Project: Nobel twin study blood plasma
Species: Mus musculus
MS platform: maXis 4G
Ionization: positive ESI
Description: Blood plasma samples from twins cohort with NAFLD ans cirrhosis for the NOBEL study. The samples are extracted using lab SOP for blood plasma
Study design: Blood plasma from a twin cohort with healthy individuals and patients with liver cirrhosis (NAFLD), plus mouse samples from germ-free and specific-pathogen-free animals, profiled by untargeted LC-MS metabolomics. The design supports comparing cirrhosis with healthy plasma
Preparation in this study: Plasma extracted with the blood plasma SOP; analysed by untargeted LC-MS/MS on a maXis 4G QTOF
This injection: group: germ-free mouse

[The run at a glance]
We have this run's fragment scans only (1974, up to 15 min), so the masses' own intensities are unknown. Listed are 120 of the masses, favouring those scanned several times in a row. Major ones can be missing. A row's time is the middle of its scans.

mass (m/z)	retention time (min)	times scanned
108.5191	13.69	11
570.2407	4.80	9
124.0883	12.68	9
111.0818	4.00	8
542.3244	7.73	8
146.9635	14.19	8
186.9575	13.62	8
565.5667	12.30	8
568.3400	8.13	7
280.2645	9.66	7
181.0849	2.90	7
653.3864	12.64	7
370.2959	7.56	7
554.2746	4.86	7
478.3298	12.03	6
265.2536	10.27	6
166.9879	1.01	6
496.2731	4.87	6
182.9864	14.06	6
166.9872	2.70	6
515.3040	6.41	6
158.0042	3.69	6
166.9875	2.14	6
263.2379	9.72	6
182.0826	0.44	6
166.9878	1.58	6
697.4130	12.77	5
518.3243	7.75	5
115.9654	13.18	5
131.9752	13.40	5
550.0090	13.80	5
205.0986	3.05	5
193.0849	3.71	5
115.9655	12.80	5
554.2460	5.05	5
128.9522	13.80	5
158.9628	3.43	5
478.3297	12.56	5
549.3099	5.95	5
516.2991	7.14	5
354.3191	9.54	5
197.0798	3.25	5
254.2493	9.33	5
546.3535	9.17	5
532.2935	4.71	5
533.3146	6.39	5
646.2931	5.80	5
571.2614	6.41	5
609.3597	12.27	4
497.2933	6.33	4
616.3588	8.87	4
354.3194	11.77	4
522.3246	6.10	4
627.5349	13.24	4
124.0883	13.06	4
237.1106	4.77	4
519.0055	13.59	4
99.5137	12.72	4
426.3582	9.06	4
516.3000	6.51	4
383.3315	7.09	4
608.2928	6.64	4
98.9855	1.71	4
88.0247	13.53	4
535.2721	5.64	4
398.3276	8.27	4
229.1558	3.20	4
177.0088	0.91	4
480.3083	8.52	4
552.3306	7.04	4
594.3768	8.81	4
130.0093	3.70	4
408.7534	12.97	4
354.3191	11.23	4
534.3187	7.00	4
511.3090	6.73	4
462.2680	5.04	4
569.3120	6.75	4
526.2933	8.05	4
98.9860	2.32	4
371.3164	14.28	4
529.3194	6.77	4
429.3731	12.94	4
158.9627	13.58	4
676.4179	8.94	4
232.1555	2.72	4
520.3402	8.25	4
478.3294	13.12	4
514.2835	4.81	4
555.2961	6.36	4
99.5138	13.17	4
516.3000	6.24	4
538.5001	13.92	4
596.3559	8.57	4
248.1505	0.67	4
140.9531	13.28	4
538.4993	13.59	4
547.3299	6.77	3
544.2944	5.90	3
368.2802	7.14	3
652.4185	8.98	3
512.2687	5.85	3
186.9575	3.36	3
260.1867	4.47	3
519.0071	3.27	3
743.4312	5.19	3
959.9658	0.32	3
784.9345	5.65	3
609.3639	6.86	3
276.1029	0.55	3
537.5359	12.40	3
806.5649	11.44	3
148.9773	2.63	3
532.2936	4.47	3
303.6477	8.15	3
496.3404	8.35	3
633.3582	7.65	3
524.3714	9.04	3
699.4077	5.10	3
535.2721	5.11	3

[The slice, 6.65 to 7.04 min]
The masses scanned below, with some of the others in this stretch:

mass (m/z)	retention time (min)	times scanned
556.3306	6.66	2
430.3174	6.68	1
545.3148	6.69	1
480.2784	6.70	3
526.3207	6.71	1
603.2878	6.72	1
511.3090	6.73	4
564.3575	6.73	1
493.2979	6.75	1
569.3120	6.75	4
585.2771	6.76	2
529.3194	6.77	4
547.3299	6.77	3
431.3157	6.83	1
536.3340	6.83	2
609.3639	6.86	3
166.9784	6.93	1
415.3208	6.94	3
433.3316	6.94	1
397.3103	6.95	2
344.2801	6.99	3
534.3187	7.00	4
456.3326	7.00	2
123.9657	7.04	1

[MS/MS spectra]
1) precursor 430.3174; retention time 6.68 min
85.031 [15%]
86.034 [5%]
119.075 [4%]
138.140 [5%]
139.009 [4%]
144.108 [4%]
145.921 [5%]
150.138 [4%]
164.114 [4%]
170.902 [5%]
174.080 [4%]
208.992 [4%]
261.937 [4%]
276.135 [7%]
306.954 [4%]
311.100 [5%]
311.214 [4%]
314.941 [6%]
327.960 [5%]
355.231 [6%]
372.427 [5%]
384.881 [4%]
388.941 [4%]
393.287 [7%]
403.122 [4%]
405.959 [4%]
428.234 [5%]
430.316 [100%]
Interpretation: Ion formula probably C23H44NO6+. A better scan would help confirm this.

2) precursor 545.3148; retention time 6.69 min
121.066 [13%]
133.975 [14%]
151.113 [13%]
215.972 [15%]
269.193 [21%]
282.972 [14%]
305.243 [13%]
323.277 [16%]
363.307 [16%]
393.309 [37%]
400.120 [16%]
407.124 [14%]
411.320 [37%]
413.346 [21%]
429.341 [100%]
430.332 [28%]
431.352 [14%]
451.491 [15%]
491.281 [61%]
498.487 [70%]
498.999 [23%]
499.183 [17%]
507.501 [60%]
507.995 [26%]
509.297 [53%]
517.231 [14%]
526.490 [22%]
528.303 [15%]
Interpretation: Ion formula probably C28H49O8S+. Some main peaks are unassigned, so the spectrum may be mixed.

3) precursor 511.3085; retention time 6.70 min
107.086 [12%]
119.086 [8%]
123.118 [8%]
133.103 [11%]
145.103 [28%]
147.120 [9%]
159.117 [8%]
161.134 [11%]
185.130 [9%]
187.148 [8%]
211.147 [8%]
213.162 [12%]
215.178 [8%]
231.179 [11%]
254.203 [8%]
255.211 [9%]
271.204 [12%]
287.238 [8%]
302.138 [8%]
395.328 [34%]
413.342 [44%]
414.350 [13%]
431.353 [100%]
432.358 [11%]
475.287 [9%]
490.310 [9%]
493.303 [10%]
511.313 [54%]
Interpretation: Likely formula C28H50O8S ([M+H-2H2O]+, ion C28H47O6S+). Confidence 0.76. Likely class: Steroids and steroid derivatives.
Assigned peaks:
- 511.313 C28H47O6S+ (precursor)
- 493.303 C28H45O5S+ (H2O lost)
- 431.353 C28H47O3+ (SO3 lost)
- 414.350 C28H46O2+•
- 413.342 C28H45O2+ (H2O4S lost)
- 287.238 C20H31O+
- 255.211 C19H27+
- 231.179 C13H27OS+
- 161.134 C12H17+
- 159.117 C12H15+
- 133.103 C10H13+
- 123.118 C9H15+
- 119.086 C9H11+
- 107.086 C8H11+
Candidates for C28H50O8S [M+H-2H2O]+, with the chance of each:
- CC(CCC(C)C(C)(O)COS(=O)(=O)O)C1CCC2C3C(O)CC4CC(O)CCC4(C)C3CC(O)C12C (in silico): 11%
- not listed: 89%

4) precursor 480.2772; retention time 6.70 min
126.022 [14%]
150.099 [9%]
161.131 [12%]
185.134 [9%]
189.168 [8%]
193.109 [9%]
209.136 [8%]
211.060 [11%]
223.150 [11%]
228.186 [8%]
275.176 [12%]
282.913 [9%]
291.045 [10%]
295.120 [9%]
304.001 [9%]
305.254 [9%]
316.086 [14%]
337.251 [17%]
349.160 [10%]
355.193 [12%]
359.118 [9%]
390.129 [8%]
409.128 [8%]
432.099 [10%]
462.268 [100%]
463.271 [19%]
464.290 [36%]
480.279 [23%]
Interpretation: Ion formula C26H42NO5S+; adduct and structure open. A better scan would help confirm this. Confidence 0.96.
Assigned peaks:
- 480.279 C26H42NO5S+ (precursor)
- 462.268 C26H40NO4S+ (H2O lost)
- 305.254 C17H37O2S+
- 223.150 C17H19+
- 211.060 C14H11S+
- 193.109 C8H17O5+
- 189.168 C11H25S+
- 185.134 C14H17+
- 126.022 C2H8NO3S+

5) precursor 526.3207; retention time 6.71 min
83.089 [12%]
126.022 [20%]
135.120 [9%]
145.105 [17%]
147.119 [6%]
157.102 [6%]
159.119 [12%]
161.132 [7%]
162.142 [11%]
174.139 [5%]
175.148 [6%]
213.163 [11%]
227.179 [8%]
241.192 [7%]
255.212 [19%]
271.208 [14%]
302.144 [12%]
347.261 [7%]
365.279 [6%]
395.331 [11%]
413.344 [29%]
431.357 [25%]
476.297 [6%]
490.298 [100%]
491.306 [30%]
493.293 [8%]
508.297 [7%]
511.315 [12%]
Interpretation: Ion formula C28H48NO6S+; adduct and structure open.

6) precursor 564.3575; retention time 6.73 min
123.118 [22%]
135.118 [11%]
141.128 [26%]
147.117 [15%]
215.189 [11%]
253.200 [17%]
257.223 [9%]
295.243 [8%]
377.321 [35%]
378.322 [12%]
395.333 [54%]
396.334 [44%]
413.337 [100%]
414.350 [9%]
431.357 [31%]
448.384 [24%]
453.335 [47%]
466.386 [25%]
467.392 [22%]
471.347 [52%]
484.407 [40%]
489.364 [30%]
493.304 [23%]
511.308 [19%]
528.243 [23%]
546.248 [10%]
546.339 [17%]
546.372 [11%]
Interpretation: Appears at about the same time as scan 3, and the two masses fit one molecule, C28H50O8S, as [M+H-2H2O]+ there and [M+NH4]+ here. The ion is then C28H54NO8S+.
Assigned peaks:
- 489.364 C27H53O5S+ (CHNO3 lost)
- 448.384 C25H54NO3S+
- 431.357 C25H51O3S+
- 396.334 C24H46NOS+
- 295.243 C22H31+
- 253.200 C16H29S+
- 147.117 C11H15+
- 141.128 C9H17O+
- 135.118 C10H15+
- 123.118 C9H15+

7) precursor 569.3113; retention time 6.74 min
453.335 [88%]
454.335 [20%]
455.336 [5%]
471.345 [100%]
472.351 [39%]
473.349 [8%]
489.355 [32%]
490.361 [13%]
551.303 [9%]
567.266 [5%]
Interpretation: Likely formula C28H50O8S ([M+Na]+, ion C28H50NaO8S+).

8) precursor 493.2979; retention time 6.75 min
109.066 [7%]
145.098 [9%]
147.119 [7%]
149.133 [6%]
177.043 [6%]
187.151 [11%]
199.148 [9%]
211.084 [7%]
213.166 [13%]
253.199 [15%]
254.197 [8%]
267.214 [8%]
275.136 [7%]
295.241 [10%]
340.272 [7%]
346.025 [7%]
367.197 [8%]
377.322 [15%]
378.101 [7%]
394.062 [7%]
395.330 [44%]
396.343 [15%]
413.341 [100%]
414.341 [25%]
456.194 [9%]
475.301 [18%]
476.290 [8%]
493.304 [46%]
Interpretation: Ion formula probably C28H45O5S+. May be an in-source fragment.

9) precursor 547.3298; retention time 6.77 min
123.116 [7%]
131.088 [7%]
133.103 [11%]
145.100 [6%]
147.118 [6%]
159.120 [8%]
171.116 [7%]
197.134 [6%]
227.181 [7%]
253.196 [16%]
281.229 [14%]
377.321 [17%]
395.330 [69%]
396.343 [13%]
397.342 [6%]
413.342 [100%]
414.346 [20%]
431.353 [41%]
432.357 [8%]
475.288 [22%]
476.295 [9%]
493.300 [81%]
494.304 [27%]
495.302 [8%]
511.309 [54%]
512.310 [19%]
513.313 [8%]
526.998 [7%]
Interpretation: Appears at about the same time as scan 3, and together they fit one molecule, C28H50O8S, as [M+H-2H2O]+ there and [M+H]+ here. So this ion is probably C28H51O8S+.

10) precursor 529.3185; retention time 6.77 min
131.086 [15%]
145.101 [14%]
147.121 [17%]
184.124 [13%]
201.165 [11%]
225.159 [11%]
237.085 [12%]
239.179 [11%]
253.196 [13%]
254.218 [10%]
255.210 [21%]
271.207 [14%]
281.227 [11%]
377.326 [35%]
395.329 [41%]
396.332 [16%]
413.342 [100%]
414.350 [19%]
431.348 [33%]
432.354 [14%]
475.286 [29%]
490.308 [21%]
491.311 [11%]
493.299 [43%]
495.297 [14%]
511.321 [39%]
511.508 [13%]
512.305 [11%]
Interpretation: Appears at about the same time as scan 3, and together they fit one molecule, C28H50O8S, as [M+H-2H2O]+ there and [M+H-H2O]+ here. The ion is then C28H49O7S+.

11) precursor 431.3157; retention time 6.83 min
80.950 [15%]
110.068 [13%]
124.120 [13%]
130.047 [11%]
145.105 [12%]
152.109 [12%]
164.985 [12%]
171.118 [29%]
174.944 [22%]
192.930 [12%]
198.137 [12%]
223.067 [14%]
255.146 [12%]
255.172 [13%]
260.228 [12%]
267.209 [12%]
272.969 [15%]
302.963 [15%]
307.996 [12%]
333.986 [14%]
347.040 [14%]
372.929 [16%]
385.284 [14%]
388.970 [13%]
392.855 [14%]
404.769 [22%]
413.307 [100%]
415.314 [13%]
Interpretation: Ion formula probably C27H43O4+. Some main peaks are unassigned, so the spectrum may be mixed.

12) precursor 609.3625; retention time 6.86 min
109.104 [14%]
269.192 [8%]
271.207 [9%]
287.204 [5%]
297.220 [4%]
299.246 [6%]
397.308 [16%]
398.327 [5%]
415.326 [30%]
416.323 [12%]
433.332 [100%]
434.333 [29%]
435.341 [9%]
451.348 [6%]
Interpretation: Ion formula probably C33H53O10+. A better scan would help confirm this.

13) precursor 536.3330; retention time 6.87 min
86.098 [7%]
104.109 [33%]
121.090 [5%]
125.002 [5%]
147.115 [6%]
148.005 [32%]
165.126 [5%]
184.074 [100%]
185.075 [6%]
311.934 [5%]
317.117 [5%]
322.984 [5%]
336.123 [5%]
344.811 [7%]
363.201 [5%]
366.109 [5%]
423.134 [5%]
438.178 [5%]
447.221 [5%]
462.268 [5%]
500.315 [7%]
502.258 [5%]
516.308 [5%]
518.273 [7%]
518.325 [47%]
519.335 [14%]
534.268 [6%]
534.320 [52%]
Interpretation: Likely formula C26H50NO8P ([M+H]+, ion C26H51NO8P+). A better scan would help confirm this. Confidence 0.70.
Assigned peaks:
- 518.325 C26H49NO7P+ (H2O lost)
- 500.315 C26H47NO6P+ (2 H2O lost)
- 336.123 C13H23NO7P+
- 184.074 C5H15NO4P+

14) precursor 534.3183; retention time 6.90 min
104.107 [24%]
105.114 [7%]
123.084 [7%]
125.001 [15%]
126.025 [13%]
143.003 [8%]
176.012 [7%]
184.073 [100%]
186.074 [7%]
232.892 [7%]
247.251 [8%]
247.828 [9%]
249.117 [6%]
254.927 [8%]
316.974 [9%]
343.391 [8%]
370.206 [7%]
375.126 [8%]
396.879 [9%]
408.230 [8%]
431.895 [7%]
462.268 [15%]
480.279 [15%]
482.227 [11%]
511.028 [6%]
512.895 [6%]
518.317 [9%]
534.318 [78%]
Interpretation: Small ions: 105.114 C3H13N4+, 104.107 C5H14NO+. Often a marker: 104.107 (choline); isomers are possible.

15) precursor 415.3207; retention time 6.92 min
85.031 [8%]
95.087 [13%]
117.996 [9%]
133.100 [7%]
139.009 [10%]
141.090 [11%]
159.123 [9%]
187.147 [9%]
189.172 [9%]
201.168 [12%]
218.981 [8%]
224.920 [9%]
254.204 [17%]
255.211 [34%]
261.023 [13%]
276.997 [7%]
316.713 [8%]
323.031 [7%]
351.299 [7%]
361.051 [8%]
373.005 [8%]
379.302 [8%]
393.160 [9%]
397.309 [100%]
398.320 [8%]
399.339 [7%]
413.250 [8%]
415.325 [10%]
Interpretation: Ion formula C27H43O3+; adduct and structure open.

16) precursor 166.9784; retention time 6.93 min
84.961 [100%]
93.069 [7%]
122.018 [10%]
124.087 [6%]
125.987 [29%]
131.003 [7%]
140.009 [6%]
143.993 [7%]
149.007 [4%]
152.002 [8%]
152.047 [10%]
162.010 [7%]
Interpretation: Probably not a sample metabolite as such: iron adduct ion, FeC6H7O2+. Confidence 0.90.

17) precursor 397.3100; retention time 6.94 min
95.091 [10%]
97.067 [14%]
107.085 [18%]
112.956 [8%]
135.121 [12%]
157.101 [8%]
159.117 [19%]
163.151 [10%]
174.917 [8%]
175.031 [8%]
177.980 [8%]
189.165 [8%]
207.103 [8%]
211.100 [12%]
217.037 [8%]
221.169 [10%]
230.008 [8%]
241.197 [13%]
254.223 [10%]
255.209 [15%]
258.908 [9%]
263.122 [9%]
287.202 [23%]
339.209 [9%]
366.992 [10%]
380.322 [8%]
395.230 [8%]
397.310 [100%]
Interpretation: Ion formula probably C27H41O2+.

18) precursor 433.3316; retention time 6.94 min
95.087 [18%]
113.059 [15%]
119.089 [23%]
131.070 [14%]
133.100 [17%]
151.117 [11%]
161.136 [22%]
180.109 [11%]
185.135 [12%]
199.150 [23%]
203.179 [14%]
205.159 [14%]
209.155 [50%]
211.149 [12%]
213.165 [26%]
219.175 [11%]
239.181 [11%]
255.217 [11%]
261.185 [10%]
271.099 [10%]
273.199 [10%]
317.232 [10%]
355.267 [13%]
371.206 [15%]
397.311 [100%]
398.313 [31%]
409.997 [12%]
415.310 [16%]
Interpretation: Ion formula C27H45O4+; adduct and structure open. Confidence 0.97. Likely class: Steroids and steroid derivatives.
Assigned peaks:
- 397.311 C27H41O2+ (2 H2O lost)
- 355.267 C24H35O2+
- 261.185 C17H25O2+
- 219.175 C15H23O+
- 213.165 C16H21+
- 211.149 C16H19+
- 209.155 C13H21O2+
- 205.159 C14H21O+
- 199.150 C15H19+
- 131.070 C6H11O3+
- 95.087 C7H11+
Candidates for C27H44O4 [M+H]+, with the chance of each:
- 3alpha,7beta-dihydroxy-5beta-cholest-24-en-26-oic acid, CC(=CCCC(C)C1CCC2C3C(O)CC4CC(O)CCC4(C)C3CCC12C)C(=O)O: 4%
- 3beta,7alpha-Dihydroxy-5-cholestenoate, CC(CCCC(C)C1CCC2C3C(O)C=C4CC(O)CCC4(C)C3CCC12C)C(=O)O: 4%
- CC(=CCCC(C)C1CCC2C3CC(O)C4CC(O)CCC4(C)C3CCC12C)C(=O)O: 3%
- not listed: 89%

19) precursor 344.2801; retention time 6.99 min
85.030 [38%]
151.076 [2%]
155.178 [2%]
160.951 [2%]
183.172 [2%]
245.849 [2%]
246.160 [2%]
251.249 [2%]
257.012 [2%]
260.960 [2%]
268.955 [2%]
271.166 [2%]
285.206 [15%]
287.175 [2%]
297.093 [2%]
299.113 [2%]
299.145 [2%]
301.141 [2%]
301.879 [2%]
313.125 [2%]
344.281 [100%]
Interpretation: Ion formula C19H38NO4+; adduct and structure open.

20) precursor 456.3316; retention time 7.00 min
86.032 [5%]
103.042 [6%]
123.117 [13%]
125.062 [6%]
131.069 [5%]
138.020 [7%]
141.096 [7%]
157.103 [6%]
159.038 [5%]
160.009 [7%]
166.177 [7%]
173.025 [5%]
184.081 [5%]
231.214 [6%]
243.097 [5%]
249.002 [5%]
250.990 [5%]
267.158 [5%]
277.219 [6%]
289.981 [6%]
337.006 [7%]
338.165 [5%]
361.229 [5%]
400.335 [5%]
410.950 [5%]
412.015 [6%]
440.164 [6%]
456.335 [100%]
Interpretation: Ion formula probably C25H46NO6+. A better scan would help confirm this.

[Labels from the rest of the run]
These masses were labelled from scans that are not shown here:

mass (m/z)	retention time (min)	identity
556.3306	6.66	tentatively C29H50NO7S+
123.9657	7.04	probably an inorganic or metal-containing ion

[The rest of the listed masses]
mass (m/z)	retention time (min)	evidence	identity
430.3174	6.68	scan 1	tentatively C23H44NO6+
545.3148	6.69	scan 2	tentatively C28H49O8S+ (the spectrum may be mixed)
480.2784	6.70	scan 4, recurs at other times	probably C26H42NO5S+ (perhaps background, or a peak's tail)
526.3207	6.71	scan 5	probably C28H48NO6S+
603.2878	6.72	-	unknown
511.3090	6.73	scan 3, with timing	probably [M+H-2H2O]+ of the molecule that gives 547.3299 (C28H50O8S)
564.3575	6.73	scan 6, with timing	probably [M+NH4]+ of the molecule that gives 547.3299 (C28H50O8S)
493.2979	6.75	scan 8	tentatively C28H45O5S+
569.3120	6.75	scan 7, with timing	probably [M+Na]+ of the molecule that gives 547.3299 (C28H50O8S)
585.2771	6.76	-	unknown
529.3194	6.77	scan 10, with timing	probably [M+H-H2O]+ of the molecule that gives 547.3299 (C28H50O8S)
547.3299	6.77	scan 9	probably C28H50O8S [M+H]+
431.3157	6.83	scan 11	tentatively C27H43O4+ (the spectrum may be mixed)
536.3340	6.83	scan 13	probably C26H50NO8P [M+H]+
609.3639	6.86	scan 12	tentatively C33H53O10+
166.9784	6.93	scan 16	probably an iron adduct ion
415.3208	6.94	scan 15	probably C27H43O3+
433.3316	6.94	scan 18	C27H45O4+
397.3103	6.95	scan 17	tentatively C27H41O2+
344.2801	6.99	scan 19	probably C19H38NO4+
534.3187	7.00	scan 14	unknown
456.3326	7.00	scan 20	tentatively C25H46NO6+

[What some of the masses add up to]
- At 6.77 min, 5 masses probably come from one molecule, C28H50O8S: 547.3299 [M+H]+, 569.3120 [M+Na]+, 564.3575 [M+NH4]+, 529.3194 [M+H-H2O]+ and 511.3090 [M+H-2H2O]+.